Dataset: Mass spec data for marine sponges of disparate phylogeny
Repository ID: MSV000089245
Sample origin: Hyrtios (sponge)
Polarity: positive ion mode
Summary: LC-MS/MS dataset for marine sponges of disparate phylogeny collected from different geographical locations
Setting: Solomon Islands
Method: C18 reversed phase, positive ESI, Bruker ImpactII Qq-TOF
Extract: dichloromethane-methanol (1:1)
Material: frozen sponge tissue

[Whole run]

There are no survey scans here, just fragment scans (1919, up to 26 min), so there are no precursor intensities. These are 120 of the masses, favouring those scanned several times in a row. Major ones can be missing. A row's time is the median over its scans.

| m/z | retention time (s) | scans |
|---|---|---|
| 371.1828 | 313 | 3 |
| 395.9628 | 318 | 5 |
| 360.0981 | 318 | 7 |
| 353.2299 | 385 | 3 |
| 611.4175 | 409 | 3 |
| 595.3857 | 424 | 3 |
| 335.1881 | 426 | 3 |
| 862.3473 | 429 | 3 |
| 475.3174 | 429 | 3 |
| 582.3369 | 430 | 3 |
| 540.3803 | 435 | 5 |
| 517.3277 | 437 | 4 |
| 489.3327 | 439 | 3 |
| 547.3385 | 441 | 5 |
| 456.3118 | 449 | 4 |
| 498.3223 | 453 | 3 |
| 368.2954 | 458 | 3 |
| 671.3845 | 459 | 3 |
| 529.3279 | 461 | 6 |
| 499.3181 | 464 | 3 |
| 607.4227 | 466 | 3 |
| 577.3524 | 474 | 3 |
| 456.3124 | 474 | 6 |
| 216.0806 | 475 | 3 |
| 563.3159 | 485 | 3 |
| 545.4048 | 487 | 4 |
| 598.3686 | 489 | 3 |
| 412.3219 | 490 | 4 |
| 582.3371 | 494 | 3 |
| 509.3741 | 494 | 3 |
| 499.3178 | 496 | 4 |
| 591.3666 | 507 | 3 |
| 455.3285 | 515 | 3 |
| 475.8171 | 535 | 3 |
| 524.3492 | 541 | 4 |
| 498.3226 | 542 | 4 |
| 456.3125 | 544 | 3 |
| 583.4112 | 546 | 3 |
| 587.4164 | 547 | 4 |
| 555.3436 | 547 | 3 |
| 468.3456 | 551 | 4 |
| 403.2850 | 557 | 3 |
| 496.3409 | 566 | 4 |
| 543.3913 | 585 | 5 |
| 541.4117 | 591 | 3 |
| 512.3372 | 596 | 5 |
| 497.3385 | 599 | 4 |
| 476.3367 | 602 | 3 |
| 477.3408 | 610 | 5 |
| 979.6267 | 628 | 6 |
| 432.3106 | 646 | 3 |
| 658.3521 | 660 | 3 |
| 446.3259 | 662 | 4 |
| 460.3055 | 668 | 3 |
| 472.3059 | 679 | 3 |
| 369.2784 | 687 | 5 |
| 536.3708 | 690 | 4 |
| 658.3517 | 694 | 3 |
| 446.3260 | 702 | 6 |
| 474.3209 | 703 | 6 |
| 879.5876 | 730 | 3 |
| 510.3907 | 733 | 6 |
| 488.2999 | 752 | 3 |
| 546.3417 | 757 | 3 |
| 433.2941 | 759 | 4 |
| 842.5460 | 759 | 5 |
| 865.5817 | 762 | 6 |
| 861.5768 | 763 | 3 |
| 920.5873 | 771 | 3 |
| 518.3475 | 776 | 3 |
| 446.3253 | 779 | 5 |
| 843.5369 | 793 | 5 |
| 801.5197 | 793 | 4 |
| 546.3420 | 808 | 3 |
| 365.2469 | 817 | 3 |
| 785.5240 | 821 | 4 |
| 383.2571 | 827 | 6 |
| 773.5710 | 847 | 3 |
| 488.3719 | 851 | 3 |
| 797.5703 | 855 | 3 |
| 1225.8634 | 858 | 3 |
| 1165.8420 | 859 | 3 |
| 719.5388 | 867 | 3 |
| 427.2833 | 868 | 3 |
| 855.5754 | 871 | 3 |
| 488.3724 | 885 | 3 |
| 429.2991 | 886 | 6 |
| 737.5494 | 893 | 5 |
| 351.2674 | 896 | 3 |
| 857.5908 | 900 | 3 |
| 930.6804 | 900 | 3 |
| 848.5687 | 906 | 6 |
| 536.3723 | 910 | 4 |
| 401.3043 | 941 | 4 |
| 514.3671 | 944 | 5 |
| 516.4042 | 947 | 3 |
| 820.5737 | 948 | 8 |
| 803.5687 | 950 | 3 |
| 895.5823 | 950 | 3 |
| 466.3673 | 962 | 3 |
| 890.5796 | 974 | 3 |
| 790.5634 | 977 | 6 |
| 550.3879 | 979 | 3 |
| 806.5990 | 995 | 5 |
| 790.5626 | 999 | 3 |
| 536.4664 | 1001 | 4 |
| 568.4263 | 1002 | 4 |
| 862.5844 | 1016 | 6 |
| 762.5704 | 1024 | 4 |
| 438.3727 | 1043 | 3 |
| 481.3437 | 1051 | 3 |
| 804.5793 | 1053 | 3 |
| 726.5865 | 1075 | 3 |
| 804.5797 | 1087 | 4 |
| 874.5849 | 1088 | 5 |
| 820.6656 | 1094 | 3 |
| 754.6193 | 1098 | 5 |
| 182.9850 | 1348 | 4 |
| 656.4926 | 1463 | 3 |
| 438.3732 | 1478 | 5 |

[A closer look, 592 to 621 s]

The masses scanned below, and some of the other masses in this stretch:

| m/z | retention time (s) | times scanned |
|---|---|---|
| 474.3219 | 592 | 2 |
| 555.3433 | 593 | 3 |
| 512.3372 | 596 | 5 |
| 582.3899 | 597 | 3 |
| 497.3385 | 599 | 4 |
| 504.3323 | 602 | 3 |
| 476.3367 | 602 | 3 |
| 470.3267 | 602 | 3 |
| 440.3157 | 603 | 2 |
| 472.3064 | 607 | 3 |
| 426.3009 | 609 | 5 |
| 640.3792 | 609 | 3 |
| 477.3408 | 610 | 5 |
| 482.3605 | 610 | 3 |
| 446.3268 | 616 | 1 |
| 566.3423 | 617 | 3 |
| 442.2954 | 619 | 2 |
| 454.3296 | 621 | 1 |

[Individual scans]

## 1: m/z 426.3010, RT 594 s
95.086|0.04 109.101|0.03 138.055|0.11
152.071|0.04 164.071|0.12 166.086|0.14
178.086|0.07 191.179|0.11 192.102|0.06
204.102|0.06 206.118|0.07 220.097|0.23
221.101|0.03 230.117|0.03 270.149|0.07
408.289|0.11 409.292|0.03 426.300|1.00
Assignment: Composition C27H40NO3+; not identified further.
Fragment ions:
- 95.086 = C7H11+
- 109.101 = C8H13+
- 138.055 = C7H8NO2+
- 152.071 = C8H10NO2+
- 164.071 = C9H10NO2+
- 166.086 = C9H12NO2+
- 178.086 = C10H12NO2+
- 192.102 = C11H14NO2+
- 204.102 = C12H14NO2+
- 206.118 = C12H16NO2+
- 220.097 = C12H14NO3+
- 230.117 = C14H16NO2+
- 270.149 = C17H20NO2+
- 408.289 = C27H38NO2+ loss of H2O
- 426.300 = precursor

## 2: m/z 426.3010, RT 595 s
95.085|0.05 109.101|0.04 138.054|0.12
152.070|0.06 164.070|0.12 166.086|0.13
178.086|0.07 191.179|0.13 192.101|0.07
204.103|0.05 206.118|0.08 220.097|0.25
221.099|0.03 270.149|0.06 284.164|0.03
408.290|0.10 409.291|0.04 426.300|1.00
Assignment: Composition C27H40NO3+; not identified further.
Fragment ions:
- 95.085 = C7H11+
- 109.101 = C8H13+
- 138.054 = C7H8NO2+
- 152.070 = C8H10NO2+
- 164.070 = C9H10NO2+
- 166.086 = C9H12NO2+
- 178.086 = C10H12NO2+
- 192.101 = C11H14NO2+
- 206.118 = C12H16NO2+
- 220.097 = C12H14NO3+
- 270.149 = C17H20NO2+
- 284.164 = C18H22NO2+
- 408.290 = C27H38NO2+ loss of H2O
- 426.300 = precursor

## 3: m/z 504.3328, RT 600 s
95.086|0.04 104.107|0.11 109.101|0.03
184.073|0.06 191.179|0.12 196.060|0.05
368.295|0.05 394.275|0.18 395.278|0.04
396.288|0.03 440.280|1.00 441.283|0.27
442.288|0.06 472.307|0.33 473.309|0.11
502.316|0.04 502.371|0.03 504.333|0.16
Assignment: Likely formula C29H45NO6 ([M+H]+, ion C29H46NO6+).
Fragment ions:
- 95.086 = C7H11+
- 104.107 = C5H14NO+
- 196.060 = C9H10NO4+
- 368.295 = C25H38NO+
- 394.275 = C26H36NO2+
- 440.280 = C27H38NO4+
- 472.307 = C28H42NO5+ loss of CH4O
- 504.333 = precursor

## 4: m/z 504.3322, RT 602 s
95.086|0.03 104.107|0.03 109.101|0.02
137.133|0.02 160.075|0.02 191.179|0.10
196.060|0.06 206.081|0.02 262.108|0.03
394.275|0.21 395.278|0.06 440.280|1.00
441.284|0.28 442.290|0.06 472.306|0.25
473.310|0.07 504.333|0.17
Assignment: Likely formula C29H45NO6 ([M+H]+, ion C29H46NO6+).
Fragment ions:
- 196.060 = C9H10NO4+
- 394.275 = C26H36NO2+
- 440.280 = C27H38NO4+
- 472.306 = C28H42NO5+ loss of CH4O
- 504.333 = precursor

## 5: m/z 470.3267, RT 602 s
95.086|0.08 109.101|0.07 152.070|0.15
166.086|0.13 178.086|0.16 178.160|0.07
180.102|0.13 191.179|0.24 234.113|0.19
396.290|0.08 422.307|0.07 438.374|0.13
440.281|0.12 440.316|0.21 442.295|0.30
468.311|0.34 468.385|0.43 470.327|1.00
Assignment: Mass differences fit C2H4 to 442.295, CH2O to 440.316. Fragments with one fitting formula: 109.101 C8H13+, 95.086 C7H11+.

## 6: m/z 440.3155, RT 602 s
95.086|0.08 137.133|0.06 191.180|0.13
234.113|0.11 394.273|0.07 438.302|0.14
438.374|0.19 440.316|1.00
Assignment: Likely formula C28H41NO3 ([M+H]+, ion C28H42NO3+).

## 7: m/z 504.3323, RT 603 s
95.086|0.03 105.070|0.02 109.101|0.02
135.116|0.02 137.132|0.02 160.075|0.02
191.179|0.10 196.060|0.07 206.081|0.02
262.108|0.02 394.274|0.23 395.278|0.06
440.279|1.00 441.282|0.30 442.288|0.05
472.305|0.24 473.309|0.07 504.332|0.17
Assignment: Likely formula C29H45NO6 ([M+H]+, ion C29H46NO6+).
Fragment ions:
- 196.060 = C9H10NO4+
- 394.274 = C26H36NO2+
- 440.279 = C27H38NO4+
- 472.305 = C28H42NO5+ loss of CH4O
- 504.332 = precursor

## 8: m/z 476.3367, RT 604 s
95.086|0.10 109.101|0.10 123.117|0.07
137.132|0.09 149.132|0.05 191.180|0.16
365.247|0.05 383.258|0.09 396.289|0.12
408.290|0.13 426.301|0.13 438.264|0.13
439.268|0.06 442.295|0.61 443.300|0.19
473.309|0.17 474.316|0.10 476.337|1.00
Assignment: Ion formula probably C28H46NO5+.
Fragment ions:
- 95.086 = C7H11+
- 109.101 = C8H13+
- 123.117 = C9H15+
- 137.132 = C10H17+
- 149.132 = C11H17+
- 365.247 = C25H33O2+
- 383.258 = C25H35O3+
- 396.289 = C26H38NO2+
- 408.290 = C27H38NO2+
- 426.301 = C27H40NO3+
- 442.295 = C27H40NO4+
- 476.337 = precursor

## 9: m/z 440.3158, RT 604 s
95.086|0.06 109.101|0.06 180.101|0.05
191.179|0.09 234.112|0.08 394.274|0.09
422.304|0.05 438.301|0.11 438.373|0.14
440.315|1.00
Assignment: Likely formula C28H41NO3 ([M+H]+, ion C28H42NO3+).
Fragment ions:
- 95.086 = C7H11+
- 109.101 = C8H13+
- 180.101 = C10H14NO2+
- 234.112 = C13H16NO3+
- 394.274 = C26H36NO2+ loss of C2H6O
- 422.304 = C28H40NO2+ loss of H2O
- 440.315 = precursor
Possible structures for C28H41NO3 [M+H]+ (probability):
- CCC(C)CN1Cc2c(cc(O)c3c2OC2(C3)C(C)CCC3C(C)(C)CCCC32C)C1=O (in silico), p=0.06
- CC(C)CCN1Cc2c(cc(O)c3c2OC2(C3)C(C)CCC3C(C)(C)CCCC32C)C1=O (in silico), p=0.05
- none of these, p=0.89

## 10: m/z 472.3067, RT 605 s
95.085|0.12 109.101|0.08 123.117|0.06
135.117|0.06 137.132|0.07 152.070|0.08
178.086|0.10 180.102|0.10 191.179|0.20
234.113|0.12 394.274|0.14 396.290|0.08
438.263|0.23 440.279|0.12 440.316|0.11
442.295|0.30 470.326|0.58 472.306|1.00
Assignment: Likely formula C28H41NO5 ([M+H]+, ion C28H42NO5+).
Fragment ions:
- 95.085 = C7H11+
- 109.101 = C8H13+
- 123.117 = C9H15+
- 135.117 = C10H15+
- 137.132 = C10H17+
- 152.070 = C8H10NO2+
- 178.086 = C10H12NO2+
- 180.102 = C10H14NO2+
- 234.113 = C13H16NO3+
- 394.274 = C26H36NO2+ loss of C2H6O3
- 396.290 = C26H38NO2+ loss of C2H4O3
- 438.263 = C27H36NO4+
- 440.279 = C27H38NO4+ loss of CH4O
- 442.295 = C27H40NO4+ loss of CH2O
- 472.306 = precursor

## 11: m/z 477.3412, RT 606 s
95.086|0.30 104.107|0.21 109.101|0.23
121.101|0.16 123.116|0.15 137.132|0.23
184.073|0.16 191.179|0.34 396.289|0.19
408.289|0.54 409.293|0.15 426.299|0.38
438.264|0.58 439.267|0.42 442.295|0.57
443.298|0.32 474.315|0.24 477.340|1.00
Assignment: Ion formula probably C28H46NO5+. The selected precursor is its M+1 isotope peak.

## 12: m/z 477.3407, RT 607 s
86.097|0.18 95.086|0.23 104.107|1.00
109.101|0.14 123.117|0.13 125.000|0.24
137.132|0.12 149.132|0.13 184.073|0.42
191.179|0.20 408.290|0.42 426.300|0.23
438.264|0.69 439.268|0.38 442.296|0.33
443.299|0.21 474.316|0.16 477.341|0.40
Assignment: Fragments with one fitting formula: 149.132 C11H17+, 137.132 C10H17+, 123.117 C9H15+, 109.101 C8H13+, 104.107 C5H14NO+, 95.086 C7H11+, 86.097 C5H12N+. Commonly read as 104.107 (choline), though other structures fit.

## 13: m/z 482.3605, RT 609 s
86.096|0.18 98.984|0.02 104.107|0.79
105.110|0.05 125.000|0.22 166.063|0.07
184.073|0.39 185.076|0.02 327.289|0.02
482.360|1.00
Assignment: Lipid LPC O-16:0 (C24H52NO6P, [M+H]+), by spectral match. Branching and the place of the chain on the backbone are not determined. Compound class: ether lysophosphatidylcholine.
Fragment ions:
- 86.096 = C5H12N+
- 98.984 = H4O4P+
- 104.107 = C5H14NO+
- 125.000 = C2H6O4P+
- 166.063 = C5H13NO3P+
- 184.073 = C5H15NO4P+
- 482.360 = precursor

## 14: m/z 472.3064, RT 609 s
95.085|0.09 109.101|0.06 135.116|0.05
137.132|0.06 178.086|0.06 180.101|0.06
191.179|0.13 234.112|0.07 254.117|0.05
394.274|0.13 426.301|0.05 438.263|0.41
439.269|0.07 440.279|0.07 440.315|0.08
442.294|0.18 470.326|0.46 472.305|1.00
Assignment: Likely formula C28H41NO5 ([M+H]+, ion C28H42NO5+).
Fragment ions:
- 95.085 = C7H11+
- 109.101 = C8H13+
- 135.116 = C10H15+
- 137.132 = C10H17+
- 178.086 = C10H12NO2+
- 180.101 = C10H14NO2+
- 234.112 = C13H16NO3+
- 254.117 = C16H16NO2+
- 394.274 = C26H36NO2+ loss of C2H6O3
- 426.301 = C27H40NO3+ loss of CH2O2
- 438.263 = C27H36NO4+
- 440.279 = C27H38NO4+ loss of CH4O
- 442.294 = C27H40NO4+ loss of CH2O
- 472.305 = precursor

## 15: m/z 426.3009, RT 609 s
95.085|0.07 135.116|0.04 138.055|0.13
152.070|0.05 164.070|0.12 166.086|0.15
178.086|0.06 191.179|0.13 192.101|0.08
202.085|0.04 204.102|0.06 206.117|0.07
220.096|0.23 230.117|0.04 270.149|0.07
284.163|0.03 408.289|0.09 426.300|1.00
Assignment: Composition C27H40NO3+; not identified further.
Fragment ions:
- 95.085 = C7H11+
- 135.116 = C10H15+
- 138.055 = C7H8NO2+
- 152.070 = C8H10NO2+
- 164.070 = C9H10NO2+
- 166.086 = C9H12NO2+
- 178.086 = C10H12NO2+
- 192.101 = C11H14NO2+
- 202.085 = C12H12NO2+
- 204.102 = C12H14NO2+
- 206.117 = C12H16NO2+
- 220.096 = C12H14NO3+
- 230.117 = C14H16NO2+
- 270.149 = C17H20NO2+
- 284.163 = C18H22NO2+
- 408.289 = C27H38NO2+ loss of H2O
- 426.300 = precursor

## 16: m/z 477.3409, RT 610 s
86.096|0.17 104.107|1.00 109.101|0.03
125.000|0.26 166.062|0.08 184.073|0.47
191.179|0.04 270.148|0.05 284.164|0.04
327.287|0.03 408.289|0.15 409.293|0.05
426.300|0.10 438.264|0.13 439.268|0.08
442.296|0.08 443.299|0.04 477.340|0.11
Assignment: Fragments with one fitting formula: 104.107 C5H14NO+, 86.096 C5H12N+. Commonly read as 104.107 (choline), though other structures fit.

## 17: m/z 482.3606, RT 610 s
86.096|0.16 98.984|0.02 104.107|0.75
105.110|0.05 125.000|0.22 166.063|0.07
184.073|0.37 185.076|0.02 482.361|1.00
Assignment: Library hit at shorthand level: LPC O-16:0 | C24H52NO6P | [M+H]+.
Fragment ions:
- 86.096 = C5H12N+
- 98.984 = H4O4P+
- 104.107 = C5H14NO+
- 125.000 = C2H6O4P+
- 166.063 = C5H13NO3P+
- 184.073 = C5H15NO4P+
- 482.361 = precursor

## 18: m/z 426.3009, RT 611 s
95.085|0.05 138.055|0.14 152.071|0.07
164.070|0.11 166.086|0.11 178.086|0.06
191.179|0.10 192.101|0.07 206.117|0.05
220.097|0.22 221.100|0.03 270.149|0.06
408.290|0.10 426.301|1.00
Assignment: Composition C27H40NO3+; not identified further.
Fragment ions:
- 95.085 = C7H11+
- 138.055 = C7H8NO2+
- 152.071 = C8H10NO2+
- 164.070 = C9H10NO2+
- 166.086 = C9H12NO2+
- 178.086 = C10H12NO2+
- 192.101 = C11H14NO2+
- 206.117 = C12H16NO2+
- 220.097 = C12H14NO3+
- 270.149 = C17H20NO2+
- 408.290 = C27H38NO2+ loss of H2O
- 426.301 = precursor

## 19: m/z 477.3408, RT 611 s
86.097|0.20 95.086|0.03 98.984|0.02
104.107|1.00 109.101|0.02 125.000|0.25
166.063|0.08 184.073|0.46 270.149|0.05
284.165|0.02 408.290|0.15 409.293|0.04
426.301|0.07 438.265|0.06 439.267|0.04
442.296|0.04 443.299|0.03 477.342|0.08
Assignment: Fragments with one fitting formula: 104.107 C5H14NO+, 86.097 C5H12N+. Commonly read as 104.107 (choline), though other structures fit.

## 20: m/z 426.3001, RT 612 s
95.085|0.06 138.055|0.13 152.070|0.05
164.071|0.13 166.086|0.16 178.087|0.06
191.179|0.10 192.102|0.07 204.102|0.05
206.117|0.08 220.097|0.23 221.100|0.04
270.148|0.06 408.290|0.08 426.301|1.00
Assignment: Composition C27H40NO3+; not identified further.
Fragment ions:
- 95.085 = C7H11+
- 138.055 = C7H8NO2+
- 152.070 = C8H10NO2+
- 164.071 = C9H10NO2+
- 166.086 = C9H12NO2+
- 178.087 = C10H12NO2+
- 192.102 = C11H14NO2+
- 204.102 = C12H14NO2+
- 206.117 = C12H16NO2+
- 220.097 = C12H14NO3+
- 270.148 = C17H20NO2+
- 408.290 = C27H38NO2+ loss of H2O
- 426.301 = precursor

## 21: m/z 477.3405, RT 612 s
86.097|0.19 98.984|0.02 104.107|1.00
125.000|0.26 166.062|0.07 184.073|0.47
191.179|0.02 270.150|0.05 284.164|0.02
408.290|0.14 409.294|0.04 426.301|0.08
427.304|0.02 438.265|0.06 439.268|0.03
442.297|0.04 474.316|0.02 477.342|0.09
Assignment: Fragments with one fitting formula: 104.107 C5H14NO+, 86.097 C5H12N+. Commonly read as 104.107 (choline), though other structures fit.

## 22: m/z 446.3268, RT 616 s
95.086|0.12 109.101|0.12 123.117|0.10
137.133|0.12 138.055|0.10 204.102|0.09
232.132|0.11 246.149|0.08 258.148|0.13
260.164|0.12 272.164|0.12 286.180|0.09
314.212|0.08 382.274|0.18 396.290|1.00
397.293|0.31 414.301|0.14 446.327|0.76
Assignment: Composition C27H44NO4+; not identified further.
Fragment ions:
- 95.086 = C7H11+
- 109.101 = C8H13+
- 123.117 = C9H15+
- 137.133 = C10H17+
- 138.055 = C7H8NO2+
- 204.102 = C12H14NO2+
- 232.132 = C14H18NO2+
- 246.149 = C15H20NO2+
- 258.148 = C16H20NO2+
- 260.164 = C16H22NO2+
- 272.164 = C17H22NO2+
- 286.180 = C18H24NO2+
- 314.212 = C20H28NO2+
- 382.274 = C25H36NO2+
- 396.290 = C26H38NO2+
- 414.301 = C26H40NO3+ loss of CH4O
- 446.327 = precursor

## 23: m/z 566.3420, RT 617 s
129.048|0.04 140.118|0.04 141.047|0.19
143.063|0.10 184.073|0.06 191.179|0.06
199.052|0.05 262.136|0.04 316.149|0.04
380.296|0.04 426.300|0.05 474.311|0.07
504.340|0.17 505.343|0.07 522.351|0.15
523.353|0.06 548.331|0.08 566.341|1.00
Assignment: Mass differences fit H2O to 548.331, CO2 to 522.351. Fragments with one fitting formula: 140.118 C7H14N3+.

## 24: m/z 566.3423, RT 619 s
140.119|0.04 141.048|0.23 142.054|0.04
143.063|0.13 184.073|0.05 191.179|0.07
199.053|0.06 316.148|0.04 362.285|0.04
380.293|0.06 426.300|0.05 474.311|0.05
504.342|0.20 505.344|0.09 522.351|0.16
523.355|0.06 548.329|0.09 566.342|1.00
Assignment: Mass differences fit H2O to 548.329, CO2 to 522.351.

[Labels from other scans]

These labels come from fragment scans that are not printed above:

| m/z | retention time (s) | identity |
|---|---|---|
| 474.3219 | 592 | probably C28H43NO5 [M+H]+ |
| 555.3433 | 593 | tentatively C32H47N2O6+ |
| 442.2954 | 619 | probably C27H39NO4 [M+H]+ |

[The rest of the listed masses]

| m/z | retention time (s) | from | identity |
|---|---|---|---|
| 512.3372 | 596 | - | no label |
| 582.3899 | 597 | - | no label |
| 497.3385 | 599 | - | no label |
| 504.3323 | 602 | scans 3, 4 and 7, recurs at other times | probably C29H45NO6 [M+H]+ (perhaps background, or a peak's tail) |
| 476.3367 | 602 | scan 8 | tentatively C28H46NO5+ |
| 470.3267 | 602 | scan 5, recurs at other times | no label (perhaps background, or a peak's tail) |
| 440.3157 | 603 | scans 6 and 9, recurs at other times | probably C28H41NO3 [M+H]+ (perhaps background, or a peak's tail) |
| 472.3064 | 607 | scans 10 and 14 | probably C28H41NO5 [M+H]+ |
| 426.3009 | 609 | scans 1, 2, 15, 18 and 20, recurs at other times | C27H40NO3+ (perhaps background, or a peak's tail) |
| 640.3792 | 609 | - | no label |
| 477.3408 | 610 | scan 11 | perhaps an isotope peak of C28H46NO5+ |
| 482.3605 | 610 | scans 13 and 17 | putatively LPC O-16:0, C24H52NO6P [M+H]+ |
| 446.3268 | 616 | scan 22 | C27H44NO4+ |
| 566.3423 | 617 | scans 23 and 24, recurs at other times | no label (perhaps background, or a peak's tail) |
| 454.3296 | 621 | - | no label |